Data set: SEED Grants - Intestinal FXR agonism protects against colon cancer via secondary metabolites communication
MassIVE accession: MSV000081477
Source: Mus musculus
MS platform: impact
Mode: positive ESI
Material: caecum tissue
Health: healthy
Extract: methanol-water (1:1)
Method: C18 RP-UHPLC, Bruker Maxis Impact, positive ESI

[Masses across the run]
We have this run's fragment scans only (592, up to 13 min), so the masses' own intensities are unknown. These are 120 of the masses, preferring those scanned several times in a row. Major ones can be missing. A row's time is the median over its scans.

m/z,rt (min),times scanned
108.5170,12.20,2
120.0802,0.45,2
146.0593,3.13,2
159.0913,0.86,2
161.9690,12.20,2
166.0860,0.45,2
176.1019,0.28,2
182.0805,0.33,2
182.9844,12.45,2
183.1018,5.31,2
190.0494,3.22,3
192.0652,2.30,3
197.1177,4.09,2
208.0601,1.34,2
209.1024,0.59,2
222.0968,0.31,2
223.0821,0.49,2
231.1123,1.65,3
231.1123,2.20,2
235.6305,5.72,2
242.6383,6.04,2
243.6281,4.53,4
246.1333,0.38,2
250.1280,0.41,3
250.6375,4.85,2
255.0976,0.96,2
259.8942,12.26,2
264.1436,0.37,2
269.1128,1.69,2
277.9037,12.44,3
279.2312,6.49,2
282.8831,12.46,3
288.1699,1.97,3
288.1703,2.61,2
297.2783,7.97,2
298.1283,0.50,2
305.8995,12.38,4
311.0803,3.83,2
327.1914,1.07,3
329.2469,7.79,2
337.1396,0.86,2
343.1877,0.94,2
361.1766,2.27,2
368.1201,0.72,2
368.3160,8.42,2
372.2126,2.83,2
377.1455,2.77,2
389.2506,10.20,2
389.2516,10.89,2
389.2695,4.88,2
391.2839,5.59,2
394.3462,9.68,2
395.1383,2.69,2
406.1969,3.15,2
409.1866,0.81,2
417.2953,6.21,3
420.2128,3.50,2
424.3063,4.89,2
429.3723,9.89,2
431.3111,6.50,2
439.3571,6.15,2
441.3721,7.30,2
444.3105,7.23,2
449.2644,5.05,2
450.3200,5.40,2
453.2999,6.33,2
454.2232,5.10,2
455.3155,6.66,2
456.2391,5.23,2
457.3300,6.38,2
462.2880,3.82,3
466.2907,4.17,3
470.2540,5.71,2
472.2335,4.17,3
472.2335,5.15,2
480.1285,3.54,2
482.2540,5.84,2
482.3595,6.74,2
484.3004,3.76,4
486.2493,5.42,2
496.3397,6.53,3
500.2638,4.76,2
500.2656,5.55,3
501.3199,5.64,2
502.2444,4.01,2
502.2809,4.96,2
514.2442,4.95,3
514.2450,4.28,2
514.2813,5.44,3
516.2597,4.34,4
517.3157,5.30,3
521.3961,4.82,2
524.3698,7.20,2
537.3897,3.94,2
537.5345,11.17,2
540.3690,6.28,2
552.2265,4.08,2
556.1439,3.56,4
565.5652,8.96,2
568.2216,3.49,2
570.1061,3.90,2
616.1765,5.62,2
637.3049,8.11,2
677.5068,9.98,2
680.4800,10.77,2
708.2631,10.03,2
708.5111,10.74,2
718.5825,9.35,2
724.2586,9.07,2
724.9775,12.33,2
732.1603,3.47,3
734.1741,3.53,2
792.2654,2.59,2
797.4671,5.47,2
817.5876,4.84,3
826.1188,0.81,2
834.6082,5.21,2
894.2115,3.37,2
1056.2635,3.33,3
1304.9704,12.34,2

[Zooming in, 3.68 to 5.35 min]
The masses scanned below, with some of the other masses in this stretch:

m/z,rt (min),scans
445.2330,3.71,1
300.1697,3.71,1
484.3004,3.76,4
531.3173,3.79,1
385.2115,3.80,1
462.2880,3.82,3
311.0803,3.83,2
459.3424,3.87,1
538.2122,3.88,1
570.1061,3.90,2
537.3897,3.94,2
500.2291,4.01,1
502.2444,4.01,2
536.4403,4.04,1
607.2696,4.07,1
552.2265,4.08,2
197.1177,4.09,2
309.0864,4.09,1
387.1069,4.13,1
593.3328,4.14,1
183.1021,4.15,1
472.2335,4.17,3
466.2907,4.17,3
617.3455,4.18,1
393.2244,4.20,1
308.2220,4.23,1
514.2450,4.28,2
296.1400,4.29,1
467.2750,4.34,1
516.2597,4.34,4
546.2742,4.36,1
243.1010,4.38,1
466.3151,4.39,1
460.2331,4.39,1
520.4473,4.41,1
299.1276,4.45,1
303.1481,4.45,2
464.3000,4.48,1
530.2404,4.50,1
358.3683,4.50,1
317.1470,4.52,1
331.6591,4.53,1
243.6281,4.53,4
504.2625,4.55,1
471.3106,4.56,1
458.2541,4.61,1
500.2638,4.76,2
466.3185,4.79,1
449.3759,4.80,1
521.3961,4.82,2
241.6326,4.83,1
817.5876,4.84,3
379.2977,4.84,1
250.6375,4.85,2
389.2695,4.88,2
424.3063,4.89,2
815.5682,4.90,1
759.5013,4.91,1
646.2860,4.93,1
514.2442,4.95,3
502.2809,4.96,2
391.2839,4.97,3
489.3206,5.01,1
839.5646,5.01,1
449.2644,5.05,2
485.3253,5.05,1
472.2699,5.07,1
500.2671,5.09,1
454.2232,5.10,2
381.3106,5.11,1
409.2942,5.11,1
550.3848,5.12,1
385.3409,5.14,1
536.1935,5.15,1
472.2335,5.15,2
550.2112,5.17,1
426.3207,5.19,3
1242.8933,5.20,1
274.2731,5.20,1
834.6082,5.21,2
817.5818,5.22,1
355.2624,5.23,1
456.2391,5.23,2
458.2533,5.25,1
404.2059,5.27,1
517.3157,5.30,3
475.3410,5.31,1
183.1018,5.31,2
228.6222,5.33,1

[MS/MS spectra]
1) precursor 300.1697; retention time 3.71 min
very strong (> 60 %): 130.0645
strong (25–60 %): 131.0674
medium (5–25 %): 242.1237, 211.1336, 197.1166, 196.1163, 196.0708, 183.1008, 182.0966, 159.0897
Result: Likely formula C17H21N3O2 ([M+H]+, ion C17H22N3O2+). (p = 0.78).
Fragment ions: 211.1336 C15H17N+•; 182.0966 C13H12N+ (loss of C4H10N2O2); 130.0645 C9H8N+ (loss of C8H14N2O2)

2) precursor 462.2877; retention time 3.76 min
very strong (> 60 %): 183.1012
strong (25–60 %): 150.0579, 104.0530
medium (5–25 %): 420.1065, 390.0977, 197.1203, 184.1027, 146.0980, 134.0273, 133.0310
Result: Ion formula probably C23H44NO6S+. (p = 0.80).
Fragment ions: 183.1012 C10H15O3+; 150.0579 C5H12NO2S+; 134.0273 C4H8NO2S+; 133.0310 C5H9O2S+; 104.0530 C4H10NS+

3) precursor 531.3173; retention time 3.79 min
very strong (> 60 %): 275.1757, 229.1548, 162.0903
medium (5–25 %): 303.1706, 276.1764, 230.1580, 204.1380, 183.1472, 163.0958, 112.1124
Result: Ion formula probably C28H43N4O6+. (p = 0.75).
Fragment ions: 303.1706 C17H23N2O3+; 275.1757 C16H23N2O2+; 229.1548 C11H21N2O3+; 204.1380 C13H18NO+; 162.0903 C10H12NO+; 112.1124 C7H14N+

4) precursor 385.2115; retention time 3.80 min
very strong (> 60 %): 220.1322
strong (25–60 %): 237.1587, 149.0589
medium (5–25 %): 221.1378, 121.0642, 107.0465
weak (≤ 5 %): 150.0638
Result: Composition C22H29N2O4+; not identified further. (p = 0.99).
Fragment ions: 237.1587 C13H21N2O2+ (loss of C9H8O2); 220.1322 C13H18NO2+ (loss of C9H11NO2); 149.0589 C9H9O2+; 121.0642 C8H9O+

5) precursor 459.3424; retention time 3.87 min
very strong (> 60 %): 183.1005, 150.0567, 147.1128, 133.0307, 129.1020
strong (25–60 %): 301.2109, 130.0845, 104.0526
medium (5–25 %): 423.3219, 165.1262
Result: Likely formula C24H46N2O6 ([M+H]+, ion C24H47N2O6+). (p = 0.85).
Fragment ions: 423.3219 C24H43N2O4+ (loss of 2 H2O); 301.2109 C15H29N2O4+ (loss of C9H18O2); 183.1005 C10H15O3+; 165.1262 C11H17O+; 147.1128 C6H15N2O2+; 129.1020 C6H13N2O+

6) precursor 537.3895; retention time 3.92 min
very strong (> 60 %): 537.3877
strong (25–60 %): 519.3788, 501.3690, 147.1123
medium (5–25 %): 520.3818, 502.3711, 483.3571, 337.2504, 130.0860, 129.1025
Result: Likely formula C30H52N2O6 ([M+H]+, ion C30H53N2O6+). (p = 0.97). Likely class: Steroids and steroid derivatives.
Fragment ions: 537.3877 C30H53N2O6+ precursor; 519.3788 C30H51N2O5+ (loss of H2O); 501.3690 C30H49N2O4+ (loss of 2 H2O); 483.3571 C30H47N2O3+ (loss of 3 H2O); 147.1123 C6H15N2O2+; 130.0860 C6H12NO2+; 129.1025 C6H13N2O+

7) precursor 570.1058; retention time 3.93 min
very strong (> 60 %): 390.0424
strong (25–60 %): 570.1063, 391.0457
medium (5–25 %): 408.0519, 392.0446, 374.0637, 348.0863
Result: Ion formula probably C27H24NO11S+. (p = 0.72).
Possible structures for C27H23NO11S [M+H]+ (probability): 0.10 O=C1OC2(c3ccc(O)cc3Oc3cc(O)ccc32)c2ccc(NC(=S)OCC3OC(O)C(O)C(O)C3O)cc21 (in silico); 0.90 other
Fragment ions: 570.1063 C27H24NO11S+ precursor; 408.0519 C21H14NO6S+ (loss of C6H10O5); 390.0424 C21H12NO5S+ (loss of C6H12O6); 348.0863 C20H14NO5+

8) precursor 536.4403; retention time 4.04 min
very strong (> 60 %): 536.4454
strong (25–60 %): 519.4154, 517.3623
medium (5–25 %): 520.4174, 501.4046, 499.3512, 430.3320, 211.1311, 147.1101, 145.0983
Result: No confident match or formula.

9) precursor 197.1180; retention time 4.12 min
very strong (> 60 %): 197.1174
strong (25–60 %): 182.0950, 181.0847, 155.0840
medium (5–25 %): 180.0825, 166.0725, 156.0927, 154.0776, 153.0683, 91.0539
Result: Fragments with one fitting formula: 91.0539 C7H7+. Often a marker: 91.0539 (benzyl or tropylium); isomers are possible.

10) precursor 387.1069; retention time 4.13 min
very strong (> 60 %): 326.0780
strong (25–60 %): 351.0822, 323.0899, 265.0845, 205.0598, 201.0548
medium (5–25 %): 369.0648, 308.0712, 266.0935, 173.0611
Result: Ion formula probably C20H19O8+. This scan alone may not settle the call.

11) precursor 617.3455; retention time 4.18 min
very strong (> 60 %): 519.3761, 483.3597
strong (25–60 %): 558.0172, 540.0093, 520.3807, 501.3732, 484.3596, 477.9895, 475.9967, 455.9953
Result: Composition C30H53N2O9S+; not identified further. This scan alone may not settle the call.

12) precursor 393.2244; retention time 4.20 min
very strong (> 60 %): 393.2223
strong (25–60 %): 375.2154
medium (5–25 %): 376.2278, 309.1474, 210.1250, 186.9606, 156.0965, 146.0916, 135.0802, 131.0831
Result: Ion formula probably C20H34NaO6+.

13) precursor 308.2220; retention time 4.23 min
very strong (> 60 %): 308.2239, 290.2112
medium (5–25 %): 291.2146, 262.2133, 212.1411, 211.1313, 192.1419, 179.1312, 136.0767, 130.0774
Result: Precursor loses H2O to 290.2112. Ranked ion formulas (unconfirmed): C18H30NO3+ 0.75. If right, neutral C18H29NO3, [M+H]+. If C18H30NO3+: peaks explained: 290.2112 C18H28NO2+, 211.1313 C12H19O3+.

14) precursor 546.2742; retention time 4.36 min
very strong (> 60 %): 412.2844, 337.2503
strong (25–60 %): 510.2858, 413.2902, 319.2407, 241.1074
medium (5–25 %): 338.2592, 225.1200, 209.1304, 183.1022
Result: Likely formula C26H43NO9S ([M+H]+, ion C26H44NO9S+). This scan alone may not settle the call. (p = 0.71).
Possible structures for C26H43NO9S [M+H]+ (probability): 0.22 CC(CCC(=O)NCC(=O)O)C1CCC2C3C(O)CC4CC(OS(=O)(=O)O)CCC4(C)C3CC(O)C12C; 0.13 CC(CCC(=O)NCC(=O)O)C1CCC2C3C(OS(=O)(=O)O)CC4CC(O)CCC4(C)C3CC(O)C12C; 0.04 Cholane glycine derivative, CC(CCC(=O)NCC(=O)O)C1CCC2C3C(O)CC4CC(O)CCC4(C)C3CC(OS(=O)(=O)O)C12C; 0.61 other
Fragment ions: 412.2844 C23H42NO3S+ (loss of C3H2O6); 338.2592 C24H34O+•; 337.2503 C24H33O+; 319.2407 C24H31+

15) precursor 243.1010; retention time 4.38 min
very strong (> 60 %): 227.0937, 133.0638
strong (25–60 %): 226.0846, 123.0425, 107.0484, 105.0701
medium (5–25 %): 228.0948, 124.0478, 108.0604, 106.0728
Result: Composition C15H15O3+; not identified further. Much of the strong signal is not assigned to this ion.

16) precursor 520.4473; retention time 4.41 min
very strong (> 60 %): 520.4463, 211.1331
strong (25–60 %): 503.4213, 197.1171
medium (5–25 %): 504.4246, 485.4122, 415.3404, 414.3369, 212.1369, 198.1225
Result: Likely formula C31H57N3O3 ([M+H]+, ion C31H58N3O3+). This scan alone may not settle the call. (p = 0.73).
Fragment ions: 520.4463 C31H58N3O3+ precursor; 503.4213 C31H55N2O3+ (loss of NH3); 211.1331 C12H19O3+; 197.1171 C11H17O3+

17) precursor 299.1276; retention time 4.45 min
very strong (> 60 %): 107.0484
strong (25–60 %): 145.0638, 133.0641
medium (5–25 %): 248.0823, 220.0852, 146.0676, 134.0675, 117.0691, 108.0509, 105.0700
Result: Likely Enterolactone, O=C1OCC(Cc2cccc(O)c2)C1Cc1cccc(O)c1 (C18H18O4, [M+H]+). (p = 0.85). Likely class: Furanoid lignans.
Possible structures for C18H18O4 [M+H]+ (probability): 0.85 Enterolactone, O=C1OCC(Cc2cccc(O)c2)C1Cc1cccc(O)c1; 0.15 other
Fragment ions: 248.0823 C17H12O2+•; 145.0638 C10H9O+ (loss of C8H10O3); 133.0641 C9H9O+ (loss of C9H10O3); 117.0691 C9H9+ (loss of C9H10O4); 107.0484 C7H7O+ from *Cc1cccc(O)c1; 105.0700 C8H9+ (loss of C10H10O4)

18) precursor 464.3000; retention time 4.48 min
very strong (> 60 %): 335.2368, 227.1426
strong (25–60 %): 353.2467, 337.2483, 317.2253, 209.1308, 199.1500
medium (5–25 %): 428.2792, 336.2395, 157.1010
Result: Likely formula C26H41NO6 ([M+H]+, ion C26H42NO6+). (p = 0.87). Likely class: Steroids and steroid derivatives.
Possible structures for C26H41NO6 [M+H]+ (probability): 0.49 7-oxo-glycodeoxycholate, CC(CCC(=O)NCC(=O)O)C1CCC2C3C(=O)CC4CC(O)CCC4(C)C3CC(O)C12C; 0.51 other
Fragment ions: 428.2792 C26H38NO4+ (loss of 2 H2O); 353.2467 C24H33O2+; 335.2368 C24H31O+; 317.2253 C24H29+; 227.1426 C16H19O+; 209.1308 C16H17+; 157.1010 C12H13+

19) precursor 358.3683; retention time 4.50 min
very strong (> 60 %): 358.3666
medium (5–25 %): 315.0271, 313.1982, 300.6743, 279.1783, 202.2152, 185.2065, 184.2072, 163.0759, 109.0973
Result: Ion formula probably C22H48NO2+.

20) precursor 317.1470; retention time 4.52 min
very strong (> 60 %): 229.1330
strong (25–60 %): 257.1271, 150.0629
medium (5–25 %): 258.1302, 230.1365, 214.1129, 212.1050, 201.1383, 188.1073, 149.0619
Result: Ion formula probably C15H22N2NaO4+. (p = 0.56).
Fragment ions: 257.1271 C15H17N2O2+; 229.1330 C14H17N2O+; 212.1050 C14H14NO+; 201.1383 C13H17N2+ (loss of C2H5NaO4)

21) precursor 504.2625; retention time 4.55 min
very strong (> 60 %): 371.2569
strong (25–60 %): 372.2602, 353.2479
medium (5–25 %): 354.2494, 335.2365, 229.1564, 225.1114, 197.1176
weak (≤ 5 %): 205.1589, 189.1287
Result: Likely formula C24H38O8S ([M+NH4]+, ion C24H42NO8S+).

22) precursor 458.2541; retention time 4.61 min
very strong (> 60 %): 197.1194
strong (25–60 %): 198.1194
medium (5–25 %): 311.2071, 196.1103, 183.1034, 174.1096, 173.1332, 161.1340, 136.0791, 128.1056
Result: No annotation.

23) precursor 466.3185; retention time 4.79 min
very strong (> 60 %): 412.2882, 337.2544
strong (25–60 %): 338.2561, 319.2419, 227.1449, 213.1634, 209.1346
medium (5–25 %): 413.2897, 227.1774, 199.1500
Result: Composition C26H44NO6+; not identified further. This scan alone may not settle the call.

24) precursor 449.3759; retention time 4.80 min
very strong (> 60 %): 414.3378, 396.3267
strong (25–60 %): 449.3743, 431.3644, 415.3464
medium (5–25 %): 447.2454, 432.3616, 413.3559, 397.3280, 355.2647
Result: Precursor loses H2O to 431.3644, H2O + NH3 to 414.3378.

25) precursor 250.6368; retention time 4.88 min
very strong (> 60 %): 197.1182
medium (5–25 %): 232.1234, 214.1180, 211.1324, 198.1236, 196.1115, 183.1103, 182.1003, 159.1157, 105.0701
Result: No annotation.

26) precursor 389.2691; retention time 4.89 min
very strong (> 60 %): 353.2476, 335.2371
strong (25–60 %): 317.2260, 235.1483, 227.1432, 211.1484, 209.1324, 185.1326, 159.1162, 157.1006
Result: Composition C24H37O4+; not identified further. (p = 1.00). Likely class: Steroids and steroid derivatives.
Fragment ions: 353.2476 C24H33O2+ (loss of 2 H2O); 335.2371 C24H31O+ (loss of 3 H2O); 317.2260 C24H29+; 227.1432 C16H19O+ (loss of C8H18O3); 211.1484 C16H19+ (loss of C8H18O4); 209.1324 C16H17+; 185.1326 C14H17+; 159.1162 C12H15+; 157.1006 C12H13+

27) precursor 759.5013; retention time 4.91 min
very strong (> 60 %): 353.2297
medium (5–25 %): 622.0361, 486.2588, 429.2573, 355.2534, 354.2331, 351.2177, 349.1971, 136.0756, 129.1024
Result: Fragments with one fitting formula: 136.0756 C8H10NO+, 129.1024 C6H13N2O+.

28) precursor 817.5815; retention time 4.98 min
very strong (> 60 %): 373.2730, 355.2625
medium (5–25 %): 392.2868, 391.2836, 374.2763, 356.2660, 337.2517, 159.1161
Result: Composition C48H81O10+; not identified further. (p = 1.00).
Fragment ions: 391.2836 C24H39O4+; 373.2730 C24H37O3+; 355.2625 C24H35O2+; 337.2517 C24H33O+; 159.1161 C12H15+

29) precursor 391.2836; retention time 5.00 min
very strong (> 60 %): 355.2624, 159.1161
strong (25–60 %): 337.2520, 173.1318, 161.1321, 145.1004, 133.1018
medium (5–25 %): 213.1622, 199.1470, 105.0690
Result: Composition C24H39O4+; not identified further. (p = 1.00). Likely class: Steroids and steroid derivatives.
Fragment ions: 355.2624 C24H35O2+ (loss of 2 H2O); 337.2520 C24H33O+ (loss of 3 H2O); 213.1622 C16H21+ (loss of C8H18O4); 199.1470 C15H19+ (loss of C9H20O4); 173.1318 C13H17+; 161.1321 C12H17+; 159.1161 C12H15+; 145.1004 C11H13+; 105.0690 C8H9+

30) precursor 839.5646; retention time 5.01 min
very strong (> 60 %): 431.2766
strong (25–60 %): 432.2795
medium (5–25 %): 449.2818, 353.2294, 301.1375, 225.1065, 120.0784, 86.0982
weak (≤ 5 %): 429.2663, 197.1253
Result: Composition C48H80NaO10+; not identified further. (p = 0.94).
Fragment ions: 429.2663 C19H41O10+

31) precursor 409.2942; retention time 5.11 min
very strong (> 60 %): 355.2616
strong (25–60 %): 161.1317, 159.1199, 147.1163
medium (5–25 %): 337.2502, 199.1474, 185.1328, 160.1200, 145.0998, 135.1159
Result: Composition C24H41O5+; not identified further. (p = 1.00).
Possible structures for C24H40O5 [M+H]+ (probability): 0.07 1,3,12-Trihydroxycholan-24-oic acid, CC(CCC(=O)O)C1CCC2C3CCC4CC(O)CC(O)C4(C)C3CC(O)C12C; 0.06 1beta,3alpha,7alpha-Trihydroxy-5beta-cholan-24-oic Acid, CC(CCC(=O)O)C1CCC2C3C(O)CC4CC(O)CC(O)C4(C)C3CCC12C; 0.04 cholic acid, CC(CCC(=O)O)C1CCC2C3C(O)CC4CC(O)CCC4(C)C3CC(O)C12C; 0.03 CC(CCC(=O)O)C1CC(O)C2C3CCC4CC(O)CCC4(C)C3C(O)CC12C; 0.80 other
Fragment ions: 355.2616 C24H35O2+ (loss of 3 H2O); 337.2502 C24H33O+; 199.1474 C15H19+; 161.1317 C12H17+; 147.1163 C11H15+; 145.0998 C11H13+; 135.1159 C10H15+

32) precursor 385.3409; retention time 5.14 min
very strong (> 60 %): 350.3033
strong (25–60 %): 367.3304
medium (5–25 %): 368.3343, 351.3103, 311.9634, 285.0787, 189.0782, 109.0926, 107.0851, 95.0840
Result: Ion formula probably C22H45N2O3+. (p = 0.57).
Fragment ions: 367.3304 C22H43N2O2+ (loss of H2O); 350.3033 C22H40NO2+ (loss of H2O + NH3); 107.0851 C8H11+

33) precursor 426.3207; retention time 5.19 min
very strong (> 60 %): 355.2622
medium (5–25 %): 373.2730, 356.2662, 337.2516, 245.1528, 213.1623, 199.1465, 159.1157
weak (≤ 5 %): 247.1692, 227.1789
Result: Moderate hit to cholic acid, CC(CCC(=O)O)C1CCC2C3C(O)CC4CC(O)CCC4(C)C3CC(O)C12C; C24H40O5 as [M+NH4]+. The formula is firmer than the structure.
Fragment ions: 373.2730 C24H37O3+ (loss of 2 H2O + NH3); 355.2622 C24H35O2+; 337.2516 C24H33O+; 227.1789 C17H23+; 213.1623 C16H21+; 199.1465 C15H19+; 159.1157 C12H15+

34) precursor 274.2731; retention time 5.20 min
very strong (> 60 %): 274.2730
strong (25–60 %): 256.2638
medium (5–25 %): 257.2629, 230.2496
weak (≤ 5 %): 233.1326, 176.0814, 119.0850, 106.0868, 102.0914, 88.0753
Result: Composition C16H36NO2+; not identified further. (p = 0.97).
Possible structures (probability): 0.28 Palmitic acid, CCCCCCCCCCCCCCCC(=O)O as [M+NH4]+; 0.12 Lauryldiethanolamine, CCCCCCCCCCCCN(CCO)CCO as [M+H]+; 0.60 other
Fragment ions: 274.2730 C16H36NO2+ precursor; 256.2638 C16H34NO+ (loss of H2O); 102.0914 C5H12NO+ (loss of C11H24O); 88.0753 C4H10NO+ (loss of C12H26O)

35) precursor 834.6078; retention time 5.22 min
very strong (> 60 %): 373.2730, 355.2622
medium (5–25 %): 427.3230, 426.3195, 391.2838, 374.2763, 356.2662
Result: Appears at about the same time as scan 33, and together they fit one molecule, C24H40O5, as [M+NH4]+ there and [2M+NH4]+ here. The ion is then C48H84NO10+.
Fragment ions: 426.3195 C24H44NO5+; 391.2838 C24H39O4+; 373.2730 C24H37O3+; 355.2622 C24H35O2+

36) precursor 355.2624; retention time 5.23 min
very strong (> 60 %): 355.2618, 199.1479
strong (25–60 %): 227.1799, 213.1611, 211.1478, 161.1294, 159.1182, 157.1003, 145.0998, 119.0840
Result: Composition C24H35O2+; not identified further. May be an in-source fragment. (p = 0.98).
Fragment ions: 355.2618 C24H35O2+ precursor; 211.1478 C16H19+ (loss of C8H16O2); 199.1479 C15H19+ (loss of C9H16O2); 157.1003 C12H13+ (loss of C12H22O2); 145.0998 C11H13+; 119.0840 C9H11+

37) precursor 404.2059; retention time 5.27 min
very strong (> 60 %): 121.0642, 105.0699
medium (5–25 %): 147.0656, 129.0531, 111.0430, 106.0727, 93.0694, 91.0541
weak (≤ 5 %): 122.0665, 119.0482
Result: Likely formula C22H26O6 ([M+NH4]+, ion C22H30NO6+). (p = 0.99).
Possible structures for C22H26O6 [M+NH4]+ (probability): 0.46 Cc1ccc(C2OC3COC(c4ccc(C)cc4)OC3C(C(O)CO)O2)cc1; 0.08 Cc1ccc(C2OCC(C(O)C(O)C3COC(c4ccc(C)cc4)O3)O2)cc1; 0.05 Cc1ccccc1C1OC2COC(c3ccccc3C)OC2C(C(O)CO)O1; 0.05 Cc1ccc(C2OCC(C3OC(c4ccc(C)cc4)OC3C(O)CO)O2)cc1; 0.36 other
Fragment ions: 147.0656 C6H11O4+; 129.0531 C6H9O3+; 121.0642 C8H9O+; 119.0482 C8H7O+; 111.0430 C6H7O2+; 105.0699 C8H9+; 93.0694 C7H9+; 91.0541 C7H7+

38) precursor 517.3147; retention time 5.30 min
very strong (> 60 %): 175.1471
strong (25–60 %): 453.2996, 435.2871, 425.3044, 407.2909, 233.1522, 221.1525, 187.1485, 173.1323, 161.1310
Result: Likely formula C30H44O7 ([M+H]+, ion C30H45O7+). (p = 0.93). Likely class: Prenol lipids.
Fragment ions: 453.2996 C29H41O4+ (loss of CH2O2 + H2O); 435.2871 C29H39O3+; 425.3044 C28H41O3+ (loss of C2H4O4); 407.2909 C28H39O2+ (loss of C2H6O5); 233.1522 C15H21O2+; 221.1525 C14H21O2+; 175.1471 C13H19+; 173.1323 C13H17+; 161.1310 C12H17+

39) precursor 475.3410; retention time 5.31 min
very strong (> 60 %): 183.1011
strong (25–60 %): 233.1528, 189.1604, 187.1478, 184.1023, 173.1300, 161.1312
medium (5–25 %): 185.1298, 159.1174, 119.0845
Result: Composition C29H47O5+; not identified further. Another ion of the same compound would help confirm this. (p = 0.90).
Fragment ions: 233.1528 C15H21O2+; 187.1478 C14H19+; 183.1011 C10H15O3+; 161.1312 C12H17+; 119.0845 C9H11+

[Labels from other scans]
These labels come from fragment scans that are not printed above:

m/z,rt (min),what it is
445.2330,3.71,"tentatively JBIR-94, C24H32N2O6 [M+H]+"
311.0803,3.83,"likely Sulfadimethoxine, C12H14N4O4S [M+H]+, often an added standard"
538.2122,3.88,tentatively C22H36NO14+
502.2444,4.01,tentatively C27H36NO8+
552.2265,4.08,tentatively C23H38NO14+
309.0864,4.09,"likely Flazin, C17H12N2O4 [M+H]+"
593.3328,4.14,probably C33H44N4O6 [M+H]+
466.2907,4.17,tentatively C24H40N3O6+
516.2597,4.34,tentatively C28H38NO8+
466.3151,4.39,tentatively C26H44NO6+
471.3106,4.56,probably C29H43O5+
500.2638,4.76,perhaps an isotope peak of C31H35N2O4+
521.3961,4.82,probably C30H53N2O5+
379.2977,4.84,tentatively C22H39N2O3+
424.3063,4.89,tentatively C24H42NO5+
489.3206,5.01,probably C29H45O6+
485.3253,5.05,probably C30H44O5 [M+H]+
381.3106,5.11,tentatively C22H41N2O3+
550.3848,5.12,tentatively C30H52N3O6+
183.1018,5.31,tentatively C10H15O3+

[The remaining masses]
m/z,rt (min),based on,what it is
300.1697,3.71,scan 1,probably C17H21N3O2 [M+H]+
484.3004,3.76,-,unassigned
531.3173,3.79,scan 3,tentatively C28H43N4O6+
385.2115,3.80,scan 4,C22H29N2O4+
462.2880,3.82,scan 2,tentatively C23H44NO6S+
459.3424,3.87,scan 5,probably C24H46N2O6 [M+H]+
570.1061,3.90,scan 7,tentatively C27H24NO11S+
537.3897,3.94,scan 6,probably C30H52N2O6 [M+H]+
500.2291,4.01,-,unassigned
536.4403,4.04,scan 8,unassigned
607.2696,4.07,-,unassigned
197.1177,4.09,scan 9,unassigned
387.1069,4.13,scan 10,tentatively C20H19O8+
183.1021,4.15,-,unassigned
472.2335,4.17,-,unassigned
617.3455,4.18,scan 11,probably C30H53N2O9S+
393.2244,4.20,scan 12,tentatively C20H34NaO6+
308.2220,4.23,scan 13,unassigned
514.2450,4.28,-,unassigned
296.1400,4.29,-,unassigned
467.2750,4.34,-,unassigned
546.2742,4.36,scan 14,probably C26H43NO9S [M+H]+
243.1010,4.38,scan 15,probably C15H15O3+ (the spectrum may be mixed)
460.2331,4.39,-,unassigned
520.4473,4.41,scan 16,probably C31H57N3O3 [M+H]+
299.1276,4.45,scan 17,"likely Enterolactone, C18H18O4 [M+H]+"
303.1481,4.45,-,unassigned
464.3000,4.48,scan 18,probably C26H41NO6 [M+H]+
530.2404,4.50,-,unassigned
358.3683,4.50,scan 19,tentatively C22H48NO2+
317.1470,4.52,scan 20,tentatively C15H22N2NaO4+
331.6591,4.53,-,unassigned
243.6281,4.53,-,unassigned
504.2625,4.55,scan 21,probably C24H38O8S [M+NH4]+
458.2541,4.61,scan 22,unassigned
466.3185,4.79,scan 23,probably C26H44NO6+
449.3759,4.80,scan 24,unassigned
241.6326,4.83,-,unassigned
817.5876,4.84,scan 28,C48H81O10+
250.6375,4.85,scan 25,unassigned
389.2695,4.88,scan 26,C24H37O4+
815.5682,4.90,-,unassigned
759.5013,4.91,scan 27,unassigned
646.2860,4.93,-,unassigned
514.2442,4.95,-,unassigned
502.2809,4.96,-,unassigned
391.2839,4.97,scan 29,C24H39O4+
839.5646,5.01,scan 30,C48H80NaO10+
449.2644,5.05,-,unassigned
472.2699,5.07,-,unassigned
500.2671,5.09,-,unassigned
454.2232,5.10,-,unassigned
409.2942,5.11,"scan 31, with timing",probably [M+H]+ of the molecule that gives 426.3207 (tentatively cholic acid or an isomer)
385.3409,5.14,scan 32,tentatively C22H45N2O3+
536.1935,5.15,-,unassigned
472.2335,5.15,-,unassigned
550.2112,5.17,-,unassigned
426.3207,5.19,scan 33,"tentatively cholic acid or an isomer, C24H40O5 [M+NH4]+"
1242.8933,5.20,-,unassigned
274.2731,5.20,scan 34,C16H36NO2+
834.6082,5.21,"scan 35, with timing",probably [2M+NH4]+ of the molecule that gives 426.3207 (tentatively cholic acid or an isomer)
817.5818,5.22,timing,probably [2M+H]+ of the molecule that gives 426.3207 (tentatively cholic acid or an isomer)
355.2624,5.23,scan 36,C24H35O2+
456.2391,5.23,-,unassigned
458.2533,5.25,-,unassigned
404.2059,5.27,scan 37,probably C22H26O6 [M+NH4]+
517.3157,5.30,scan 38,probably C30H44O7 [M+H]+
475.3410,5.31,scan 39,probably C29H47O5+
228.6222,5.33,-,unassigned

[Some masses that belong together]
- At 5.19 min, 4 masses probably come from one molecule, tentatively cholic acid or an isomer (C24H40O5): 426.3207 [M+NH4]+, 409.2942 [M+H]+, 817.5818 [2M+H]+ and 834.6082 [2M+NH4]+.